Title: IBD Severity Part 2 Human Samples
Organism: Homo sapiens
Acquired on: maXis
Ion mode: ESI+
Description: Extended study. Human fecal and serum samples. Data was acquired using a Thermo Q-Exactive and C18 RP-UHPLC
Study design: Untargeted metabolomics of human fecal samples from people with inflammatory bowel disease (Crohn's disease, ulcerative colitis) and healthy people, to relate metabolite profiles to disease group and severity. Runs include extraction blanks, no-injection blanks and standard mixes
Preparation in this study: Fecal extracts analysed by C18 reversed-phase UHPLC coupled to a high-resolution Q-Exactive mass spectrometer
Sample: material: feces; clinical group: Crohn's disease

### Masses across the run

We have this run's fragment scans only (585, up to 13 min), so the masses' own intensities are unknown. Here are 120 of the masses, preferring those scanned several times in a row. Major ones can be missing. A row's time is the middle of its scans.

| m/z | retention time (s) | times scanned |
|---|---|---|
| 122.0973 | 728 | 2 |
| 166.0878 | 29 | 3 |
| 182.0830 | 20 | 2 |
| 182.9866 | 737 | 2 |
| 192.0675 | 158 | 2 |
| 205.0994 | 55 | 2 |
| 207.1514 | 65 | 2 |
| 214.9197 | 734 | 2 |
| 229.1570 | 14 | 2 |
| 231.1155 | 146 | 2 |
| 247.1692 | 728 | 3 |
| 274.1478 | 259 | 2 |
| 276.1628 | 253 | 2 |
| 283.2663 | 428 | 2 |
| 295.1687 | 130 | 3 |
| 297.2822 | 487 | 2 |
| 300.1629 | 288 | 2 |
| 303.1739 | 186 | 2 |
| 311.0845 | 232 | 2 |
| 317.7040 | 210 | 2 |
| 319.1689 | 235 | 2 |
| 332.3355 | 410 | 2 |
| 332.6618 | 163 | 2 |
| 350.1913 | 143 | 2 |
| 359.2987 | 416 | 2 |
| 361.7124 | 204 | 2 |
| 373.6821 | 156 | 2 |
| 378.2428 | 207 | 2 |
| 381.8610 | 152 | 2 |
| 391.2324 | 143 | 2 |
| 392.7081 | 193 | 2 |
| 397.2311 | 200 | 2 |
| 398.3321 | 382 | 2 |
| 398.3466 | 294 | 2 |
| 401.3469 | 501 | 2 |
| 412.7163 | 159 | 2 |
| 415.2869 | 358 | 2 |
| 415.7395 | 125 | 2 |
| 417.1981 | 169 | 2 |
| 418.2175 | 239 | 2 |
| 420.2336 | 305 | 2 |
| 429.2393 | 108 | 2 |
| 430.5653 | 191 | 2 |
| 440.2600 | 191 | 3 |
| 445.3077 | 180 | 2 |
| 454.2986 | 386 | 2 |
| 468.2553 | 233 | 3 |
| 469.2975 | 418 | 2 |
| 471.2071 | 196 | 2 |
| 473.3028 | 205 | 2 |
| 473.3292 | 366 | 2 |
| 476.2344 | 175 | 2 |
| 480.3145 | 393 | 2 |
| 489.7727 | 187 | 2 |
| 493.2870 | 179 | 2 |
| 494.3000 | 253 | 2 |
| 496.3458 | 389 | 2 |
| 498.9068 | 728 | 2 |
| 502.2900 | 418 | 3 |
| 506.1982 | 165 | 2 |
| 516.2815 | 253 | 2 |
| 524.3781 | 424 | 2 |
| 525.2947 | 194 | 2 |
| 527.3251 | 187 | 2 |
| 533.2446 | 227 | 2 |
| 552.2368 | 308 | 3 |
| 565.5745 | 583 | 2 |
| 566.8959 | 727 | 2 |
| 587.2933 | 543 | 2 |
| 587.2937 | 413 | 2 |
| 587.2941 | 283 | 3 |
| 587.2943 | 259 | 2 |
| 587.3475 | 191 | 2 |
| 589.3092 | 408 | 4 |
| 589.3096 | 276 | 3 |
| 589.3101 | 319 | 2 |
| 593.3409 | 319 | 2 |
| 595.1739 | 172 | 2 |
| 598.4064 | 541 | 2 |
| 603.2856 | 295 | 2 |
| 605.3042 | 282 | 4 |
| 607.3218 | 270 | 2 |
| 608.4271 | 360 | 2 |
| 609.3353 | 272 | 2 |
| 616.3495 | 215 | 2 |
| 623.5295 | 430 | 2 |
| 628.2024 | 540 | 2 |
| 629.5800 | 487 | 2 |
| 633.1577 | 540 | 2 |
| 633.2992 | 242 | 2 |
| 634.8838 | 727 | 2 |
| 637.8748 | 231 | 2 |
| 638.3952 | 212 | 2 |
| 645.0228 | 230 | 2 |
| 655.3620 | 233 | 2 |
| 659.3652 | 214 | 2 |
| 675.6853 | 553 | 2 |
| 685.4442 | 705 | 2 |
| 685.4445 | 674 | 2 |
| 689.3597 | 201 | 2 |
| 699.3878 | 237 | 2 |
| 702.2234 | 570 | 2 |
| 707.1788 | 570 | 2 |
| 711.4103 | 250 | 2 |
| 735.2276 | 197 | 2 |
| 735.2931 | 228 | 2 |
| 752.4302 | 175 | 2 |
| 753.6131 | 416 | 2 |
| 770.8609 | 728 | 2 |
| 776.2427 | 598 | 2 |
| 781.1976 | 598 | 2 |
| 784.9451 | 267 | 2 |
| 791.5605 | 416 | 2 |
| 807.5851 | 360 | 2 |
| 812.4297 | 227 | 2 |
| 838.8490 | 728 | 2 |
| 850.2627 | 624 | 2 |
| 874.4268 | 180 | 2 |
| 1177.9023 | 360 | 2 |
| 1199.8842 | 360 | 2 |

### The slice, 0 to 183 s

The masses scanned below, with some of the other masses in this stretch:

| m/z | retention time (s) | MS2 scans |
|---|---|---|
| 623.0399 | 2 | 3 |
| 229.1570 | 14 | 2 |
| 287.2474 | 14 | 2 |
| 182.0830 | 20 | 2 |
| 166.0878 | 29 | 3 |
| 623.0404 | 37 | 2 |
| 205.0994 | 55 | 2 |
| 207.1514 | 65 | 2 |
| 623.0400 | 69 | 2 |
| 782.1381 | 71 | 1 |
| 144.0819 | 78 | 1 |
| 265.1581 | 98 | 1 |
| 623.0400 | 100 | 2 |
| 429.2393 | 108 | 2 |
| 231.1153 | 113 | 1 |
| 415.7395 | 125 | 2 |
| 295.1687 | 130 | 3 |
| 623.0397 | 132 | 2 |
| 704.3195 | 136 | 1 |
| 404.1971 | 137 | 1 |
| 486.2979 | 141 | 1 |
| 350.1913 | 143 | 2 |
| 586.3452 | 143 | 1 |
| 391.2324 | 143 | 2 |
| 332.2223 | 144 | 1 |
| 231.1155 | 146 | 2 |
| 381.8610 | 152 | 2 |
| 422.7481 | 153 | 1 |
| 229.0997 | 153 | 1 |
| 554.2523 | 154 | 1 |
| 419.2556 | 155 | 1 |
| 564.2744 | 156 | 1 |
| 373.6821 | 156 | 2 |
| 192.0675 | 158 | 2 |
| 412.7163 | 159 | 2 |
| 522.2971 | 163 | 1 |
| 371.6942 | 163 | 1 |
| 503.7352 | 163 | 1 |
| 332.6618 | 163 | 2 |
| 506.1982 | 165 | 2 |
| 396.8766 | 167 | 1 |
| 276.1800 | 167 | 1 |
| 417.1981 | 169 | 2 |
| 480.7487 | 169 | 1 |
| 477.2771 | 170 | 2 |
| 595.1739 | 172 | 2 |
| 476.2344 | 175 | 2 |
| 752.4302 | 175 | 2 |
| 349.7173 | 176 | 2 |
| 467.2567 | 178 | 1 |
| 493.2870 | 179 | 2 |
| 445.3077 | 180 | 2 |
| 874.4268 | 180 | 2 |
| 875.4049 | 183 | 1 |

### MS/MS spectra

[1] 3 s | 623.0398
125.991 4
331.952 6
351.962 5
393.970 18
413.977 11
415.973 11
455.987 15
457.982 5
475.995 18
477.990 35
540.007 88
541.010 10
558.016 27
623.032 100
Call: Reads as inorganic or metal-containing ion. This scan alone may not settle the call. (p = 0.72)

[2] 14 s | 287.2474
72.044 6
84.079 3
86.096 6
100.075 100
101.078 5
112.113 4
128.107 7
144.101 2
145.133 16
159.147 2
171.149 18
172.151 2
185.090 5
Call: Tentative composition C14H31N4O2+. (p = 0.53).
Ranked candidates for C14H30N4O2 [M+H]+:
N1,N12-Diacetylspermine, CC(=O)NCCCNCCCCNCCCNC(C)=O 0.21
CC(=O)NCCCCCNCCNCCCNC(C)=O (in silico) 0.03
something else 0.76

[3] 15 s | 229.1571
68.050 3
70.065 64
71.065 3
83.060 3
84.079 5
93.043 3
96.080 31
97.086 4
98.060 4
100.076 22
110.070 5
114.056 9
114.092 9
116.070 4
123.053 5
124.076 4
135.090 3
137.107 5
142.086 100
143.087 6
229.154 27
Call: C11H21N2O3+; most likely C11H20N2O3 as [M+H]+. No structure assigned. (p = 0.88)

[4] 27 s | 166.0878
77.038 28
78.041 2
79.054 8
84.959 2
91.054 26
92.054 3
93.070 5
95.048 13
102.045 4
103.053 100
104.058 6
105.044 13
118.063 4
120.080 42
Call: Mass differences fit CH2O2 to 120.080, C2H5NO2 to 91.054. Tentatively Phenylalanine, NC(Cc1ccccc1)C(=O)O (C9H11NO2, [M+H]+). (p = 0.67).
Ranked candidates for C9H11NO2 [M+H]+:
Phenylalanine, NC(Cc1ccccc1)C(=O)O 0.67
something else 0.33

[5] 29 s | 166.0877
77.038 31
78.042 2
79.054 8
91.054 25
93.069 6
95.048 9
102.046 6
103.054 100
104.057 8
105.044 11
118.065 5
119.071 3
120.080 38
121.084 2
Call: Mass differences fit CH2O2 to 120.080, C2H5NO2 to 91.054. Tentatively Phenylalanine, NC(Cc1ccccc1)C(=O)O (C9H11NO2, [M+H]+). (p = 0.68).
Ranked candidates for C9H11NO2 [M+H]+:
Phenylalanine, NC(Cc1ccccc1)C(=O)O 0.68
something else 0.32

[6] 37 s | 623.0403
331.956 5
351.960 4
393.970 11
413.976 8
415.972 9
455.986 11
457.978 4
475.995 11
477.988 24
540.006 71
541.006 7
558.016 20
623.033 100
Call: Reads as inorganic or metal-containing ion. This scan alone may not settle the call. (p = 0.75)

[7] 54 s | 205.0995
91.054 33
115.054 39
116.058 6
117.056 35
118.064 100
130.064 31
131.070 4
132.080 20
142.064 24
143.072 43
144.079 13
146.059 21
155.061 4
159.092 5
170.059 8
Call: Mass differences fit C2H5NO2 to 130.064. C11H13N2O2+; most likely C11H12N2O2 as [M+H]+. No structure assigned. (p = 0.86). Likely class: Indoles and derivatives.
Ranked candidates for C11H12N2O2 [M+H]+:
Tryptophan, NC(Cc1c[nH]c2ccccc12)C(=O)O 0.16
something else 0.84

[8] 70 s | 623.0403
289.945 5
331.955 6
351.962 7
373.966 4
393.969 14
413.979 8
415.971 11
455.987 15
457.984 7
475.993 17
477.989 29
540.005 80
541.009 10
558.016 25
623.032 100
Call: Reads as inorganic or metal-containing ion. This scan alone may not settle the call. (p = 0.74)

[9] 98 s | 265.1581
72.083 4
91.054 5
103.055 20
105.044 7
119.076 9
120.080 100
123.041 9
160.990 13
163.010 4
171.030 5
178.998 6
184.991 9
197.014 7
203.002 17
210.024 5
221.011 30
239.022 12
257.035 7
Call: C14H21N2O3+; most likely C14H20N2O3 as [M+H]+. No structure assigned. (p = 0.94).
Ranked candidates for C14H20N2O3 [M+H]+:
Phenylalanylvaline, CC(C)C(NC(=O)C(N)Cc1ccccc1)C(=O)O 0.17
something else 0.83

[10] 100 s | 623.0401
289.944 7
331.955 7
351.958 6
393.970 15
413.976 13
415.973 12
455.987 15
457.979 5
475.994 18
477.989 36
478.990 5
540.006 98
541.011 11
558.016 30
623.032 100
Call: Reads as inorganic or metal-containing ion. This scan alone may not settle the call. (p = 0.72)

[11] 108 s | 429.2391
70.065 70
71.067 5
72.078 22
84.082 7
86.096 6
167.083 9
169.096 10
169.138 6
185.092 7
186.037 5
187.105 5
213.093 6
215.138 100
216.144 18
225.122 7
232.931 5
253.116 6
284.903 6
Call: C19H33N4O7+; most likely C19H32N4O7 as [M+H]+. No structure assigned. (p = 0.98). Likely class: Polypeptides.
Ranked candidates for C19H32N4O7 [M+H]+:
CC(C)C(N)C(=O)NC(CC(=O)O)C(=O)N1CCCC1C(=O)NC(C(=O)O)C(C)C (in silico) 0.22
something else 0.78

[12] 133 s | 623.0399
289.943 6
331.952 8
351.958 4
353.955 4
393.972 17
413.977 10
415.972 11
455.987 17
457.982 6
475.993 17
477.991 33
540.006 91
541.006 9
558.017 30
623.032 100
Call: Reads as inorganic or metal-containing ion. This scan alone may not settle the call. (p = 0.74)

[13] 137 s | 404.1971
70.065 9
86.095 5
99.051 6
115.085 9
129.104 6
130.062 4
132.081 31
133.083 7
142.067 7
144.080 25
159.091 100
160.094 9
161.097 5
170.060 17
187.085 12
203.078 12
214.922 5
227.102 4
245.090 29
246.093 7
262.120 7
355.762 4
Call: C19H26N5O5+; most likely C19H25N5O5 as [M+H]+. No structure assigned. (p = 0.97). Likely class: Polypeptides.
Ranked candidates for C19H25N5O5 [M+H]+:
CC(N)C(=O)NC(C)C(=O)NC(Cc1c[nH]c2ccccc12)C(=O)NCC(=O)O (in silico) 0.22
something else 0.78

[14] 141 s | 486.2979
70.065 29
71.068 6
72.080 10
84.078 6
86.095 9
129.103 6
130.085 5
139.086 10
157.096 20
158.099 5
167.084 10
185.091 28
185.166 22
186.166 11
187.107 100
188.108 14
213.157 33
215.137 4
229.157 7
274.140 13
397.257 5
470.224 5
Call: C22H40N5O7+; most likely C22H39N5O7 as [M+H]+. No structure assigned. (p = 0.97). Likely class: Polypeptides.
Ranked candidates for C22H39N5O7 [M+H]+:
CC(C)CC(NC(=O)C(N)C(C)C)C(=O)NC(CO)C(=O)N1CCCC1C(=O)NC(C)C(=O)O 0.11
CCC(C)C(NC(=O)C(N)C(C)C)C(=O)NC(CO)C(=O)N1CCCC1C(=O)NC(C)C(=O)O (in silico) 0.03
something else 0.86

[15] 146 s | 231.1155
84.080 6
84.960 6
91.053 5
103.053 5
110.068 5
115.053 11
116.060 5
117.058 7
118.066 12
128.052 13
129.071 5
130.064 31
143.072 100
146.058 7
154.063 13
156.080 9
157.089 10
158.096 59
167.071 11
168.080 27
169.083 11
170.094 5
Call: [M+H]+ of C13H14N2O2, probably Tetrahydroharman-3-carboxylic acid, CC1NC(C(=O)O)Cc2c1[nH]c1ccccc21. (p = 0.78). Likely class: Harmala alkaloids. This scan alone may not settle the call.
Ranked candidates for C13H14N2O2 [M+H]+:
Tetrahydroharman-3-carboxylic acid, CC1NC(C(=O)O)Cc2c1[nH]c1ccccc21 0.78
something else 0.22

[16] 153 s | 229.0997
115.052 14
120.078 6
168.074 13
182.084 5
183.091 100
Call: C13H13N2O2+; most likely C13H12N2O2 as [M+H]+. No structure assigned. (p = 0.91).
Ranked candidates for C13H12N2O2 [M+H]+:
1,4,5,10-tetrahydrophenazine-1-carboxylic acid, O=C(O)C1C=CCC2=C1Nc1ccccc1N2 0.11
something else 0.89

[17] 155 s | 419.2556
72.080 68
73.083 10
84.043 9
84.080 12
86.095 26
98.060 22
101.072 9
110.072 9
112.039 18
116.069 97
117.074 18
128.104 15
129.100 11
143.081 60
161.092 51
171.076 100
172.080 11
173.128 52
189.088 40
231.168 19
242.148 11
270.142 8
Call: Tentatively CC(C)CC(NC(=O)C(NC(=O)C(NC(=O)C(N)CO)C(C)O)C(C)C)C(=O)O or a related isomer (C18H34N4O7, [M+H]+). (p = 0.51).
Ranked candidates for C18H34N4O7 [M+H]+:
CC(C)CC(NC(=O)C(NC(=O)C(NC(=O)C(N)CO)C(C)O)C(C)C)C(=O)O 0.22
CCC(C)C(NC(=O)C(NC(=O)C(NC(=O)C(N)CO)C(C)O)C(C)C)C(=O)O (in silico) 0.04
something else 0.74

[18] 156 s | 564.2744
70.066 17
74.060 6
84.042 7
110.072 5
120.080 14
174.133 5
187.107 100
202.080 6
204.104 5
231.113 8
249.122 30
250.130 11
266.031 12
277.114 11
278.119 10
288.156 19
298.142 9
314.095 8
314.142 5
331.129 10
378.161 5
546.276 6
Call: C26H38N5O9+; most likely C26H37N5O9 as [M+H]+. No structure assigned. This scan alone may not settle the call. (p = 0.76).
Ranked candidates for C26H37N5O9 [M+H]+:
CC(NC(=O)C1CCCN1C(=O)C(NC(=O)C(Cc1ccccc1)NC(=O)C(N)CCC(=O)O)C(C)O)C(=O)O (in silico) 0.14
something else 0.86

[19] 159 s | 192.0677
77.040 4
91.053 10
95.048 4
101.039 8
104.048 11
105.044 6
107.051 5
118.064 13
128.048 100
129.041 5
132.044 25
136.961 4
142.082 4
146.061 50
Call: Mass differences fit CH2O2 to 146.061, C2H4O2 to 132.044, CH2O2 + H2O to 128.048. C7H14NO3S+; most likely C7H13NO3S as [M+H]+. No structure assigned. Much of the strong signal is not assigned to this ion.

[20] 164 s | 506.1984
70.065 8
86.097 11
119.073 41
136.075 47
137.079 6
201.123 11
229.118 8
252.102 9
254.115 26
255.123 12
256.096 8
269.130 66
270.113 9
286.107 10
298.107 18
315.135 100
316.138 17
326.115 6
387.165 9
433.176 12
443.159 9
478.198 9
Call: C27H28N3O7+; most likely C27H27N3O7 as [M+H]+. No structure assigned. (p = 0.92). Likely class: Carboxylic acids and derivatives. This scan alone may not settle the call.
Ranked candidates for C27H27N3O7 [M+H]+:
NC1Cc2ccc(O)c(c2)Oc2ccc(cc2)CC(C(=O)O)NC(=O)C(Cc2ccc(O)cc2)NC1=O (in silico) 0.13
something else 0.87

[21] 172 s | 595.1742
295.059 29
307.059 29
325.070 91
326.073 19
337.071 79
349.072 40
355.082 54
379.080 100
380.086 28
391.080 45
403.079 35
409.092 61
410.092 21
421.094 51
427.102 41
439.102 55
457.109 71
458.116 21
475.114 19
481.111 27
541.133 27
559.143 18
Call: Mass differences fit 2 H2O to 559.143, 3 H2O to 541.133. Ion formula C27H31O15+; adduct and structure open. (p = 1.00)

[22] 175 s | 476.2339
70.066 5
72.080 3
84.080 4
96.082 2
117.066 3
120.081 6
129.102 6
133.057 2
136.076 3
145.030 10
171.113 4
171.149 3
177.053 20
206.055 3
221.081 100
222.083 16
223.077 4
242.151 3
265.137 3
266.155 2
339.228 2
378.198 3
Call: Tentative composition C25H34NO8+. This scan alone may not settle the call. (p = 0.85)

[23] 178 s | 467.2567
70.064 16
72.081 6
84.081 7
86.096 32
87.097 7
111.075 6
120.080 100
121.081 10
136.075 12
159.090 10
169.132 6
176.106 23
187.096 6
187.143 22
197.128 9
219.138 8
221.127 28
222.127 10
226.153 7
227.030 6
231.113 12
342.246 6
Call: C22H35N4O7+; most likely C22H34N4O7 as [M+H]+. No structure assigned. This scan alone may not settle the call. (p = 0.77).
Ranked candidates for C22H34N4O7 [M+H]+:
CC(C)CC(NC(=O)C(NC(=O)C(N)Cc1ccccc1)C(C)O)C(=O)NC(CO)C(=O)O (in silico) 0.12
CCC(C)C(NC(=O)C(NC(=O)C(N)Cc1ccccc1)C(C)O)C(=O)NC(CO)C(=O)O (in silico) 0.05
something else 0.83

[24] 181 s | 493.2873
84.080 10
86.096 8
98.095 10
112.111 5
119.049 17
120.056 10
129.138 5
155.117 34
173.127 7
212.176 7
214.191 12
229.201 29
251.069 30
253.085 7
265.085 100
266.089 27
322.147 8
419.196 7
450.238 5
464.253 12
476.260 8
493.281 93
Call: Tentatively O=C1C2c3cc(ccc3OC2c2ccc(O)cc2)C2CC(O)=NCCCN1CCCCNCCCN2 or a related isomer (C28H36N4O4, [M+H]+). (p = 0.51).
Ranked candidates for C28H36N4O4 [M+H]+:
O=C1C2c3cc(ccc3OC2c2ccc(O)cc2)C2CC(O)=NCCCN1CCCCNCCCN2 0.35
O=C1CC2NCCCNCCCCN(CCCN1)C(=O)C=Cc1ccc(O)c(c1)Oc1ccc2cc1 0.12
O=C1CC2NCCCNCCCCN(CCCN1)C(=O)C1c3c(cccc32)OC1c1ccc(O)cc1 0.11
O=C1CC2NCCCCNCCCN(CCCN1)C(=O)C1c3cc2ccc3OC1c1ccc(O)cc1 0.06
something else 0.36

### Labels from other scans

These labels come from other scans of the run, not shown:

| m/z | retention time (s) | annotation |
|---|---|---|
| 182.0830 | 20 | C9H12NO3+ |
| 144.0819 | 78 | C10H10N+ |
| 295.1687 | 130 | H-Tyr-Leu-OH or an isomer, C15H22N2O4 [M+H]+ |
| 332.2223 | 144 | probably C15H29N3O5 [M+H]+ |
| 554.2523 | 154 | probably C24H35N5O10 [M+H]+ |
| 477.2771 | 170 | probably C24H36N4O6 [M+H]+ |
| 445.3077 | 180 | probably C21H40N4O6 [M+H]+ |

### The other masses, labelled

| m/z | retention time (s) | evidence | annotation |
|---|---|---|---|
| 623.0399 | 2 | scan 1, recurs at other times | probably an inorganic or metal-containing ion (perhaps background, or a peak's tail) |
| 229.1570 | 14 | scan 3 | probably C11H20N2O3 [M+H]+ |
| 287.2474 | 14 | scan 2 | tentatively C14H31N4O2+ |
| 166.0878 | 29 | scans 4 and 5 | tentatively Phenylalanine, C9H11NO2 [M+H]+ |
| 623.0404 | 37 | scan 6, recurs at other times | probably an inorganic or metal-containing ion (perhaps background, or a peak's tail) |
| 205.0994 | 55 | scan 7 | probably C11H12N2O2 [M+H]+ |
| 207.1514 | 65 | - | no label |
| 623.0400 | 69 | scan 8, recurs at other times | probably an inorganic or metal-containing ion (perhaps background, or a peak's tail) |
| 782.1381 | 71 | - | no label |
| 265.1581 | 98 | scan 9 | probably C14H20N2O3 [M+H]+ |
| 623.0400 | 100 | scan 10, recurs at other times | probably an inorganic or metal-containing ion (perhaps background, or a peak's tail) |
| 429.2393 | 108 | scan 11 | probably C19H32N4O7 [M+H]+ |
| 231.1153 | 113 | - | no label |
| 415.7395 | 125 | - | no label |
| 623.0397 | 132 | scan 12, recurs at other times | probably an inorganic or metal-containing ion (perhaps background, or a peak's tail) |
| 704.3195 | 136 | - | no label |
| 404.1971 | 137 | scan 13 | probably C19H25N5O5 [M+H]+ |
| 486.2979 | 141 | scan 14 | probably C22H39N5O7 [M+H]+ |
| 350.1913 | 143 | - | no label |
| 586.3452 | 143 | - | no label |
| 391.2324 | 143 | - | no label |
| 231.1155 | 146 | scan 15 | likely Tetrahydroharman-3-carboxylic acid, C13H14N2O2 [M+H]+ |
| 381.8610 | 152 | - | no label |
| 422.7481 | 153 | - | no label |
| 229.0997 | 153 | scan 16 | probably C13H12N2O2 [M+H]+ |
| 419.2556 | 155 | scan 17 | tentatively CC(C)CC(NC(=O)C(NC(=O)C(NC(=O)C(N)CO)C(C)O)C(C)C)C(=O)O or an isomer, C18H34N4O7 [M+H]+ |
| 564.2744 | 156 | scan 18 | probably C26H37N5O9 [M+H]+ |
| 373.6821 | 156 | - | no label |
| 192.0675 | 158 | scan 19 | probably C7H13NO3S [M+H]+ (the spectrum may be mixed) |
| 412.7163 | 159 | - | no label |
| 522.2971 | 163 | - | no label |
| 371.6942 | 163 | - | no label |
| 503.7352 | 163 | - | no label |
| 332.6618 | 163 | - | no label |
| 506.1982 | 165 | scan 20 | probably C27H27N3O7 [M+H]+ |
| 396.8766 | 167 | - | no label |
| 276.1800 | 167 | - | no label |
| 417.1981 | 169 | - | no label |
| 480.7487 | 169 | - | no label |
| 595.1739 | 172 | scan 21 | C27H31O15+ |
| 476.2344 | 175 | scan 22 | tentatively C25H34NO8+ |
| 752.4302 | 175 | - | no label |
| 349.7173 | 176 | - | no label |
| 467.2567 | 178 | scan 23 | probably C22H34N4O7 [M+H]+ |
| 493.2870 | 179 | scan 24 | tentatively O=C1C2c3cc(ccc3OC2c2ccc(O)cc2)C2CC(O)=NCCCN1CCCCNCCCN2 or an isomer, C28H36N4O4 [M+H]+ |
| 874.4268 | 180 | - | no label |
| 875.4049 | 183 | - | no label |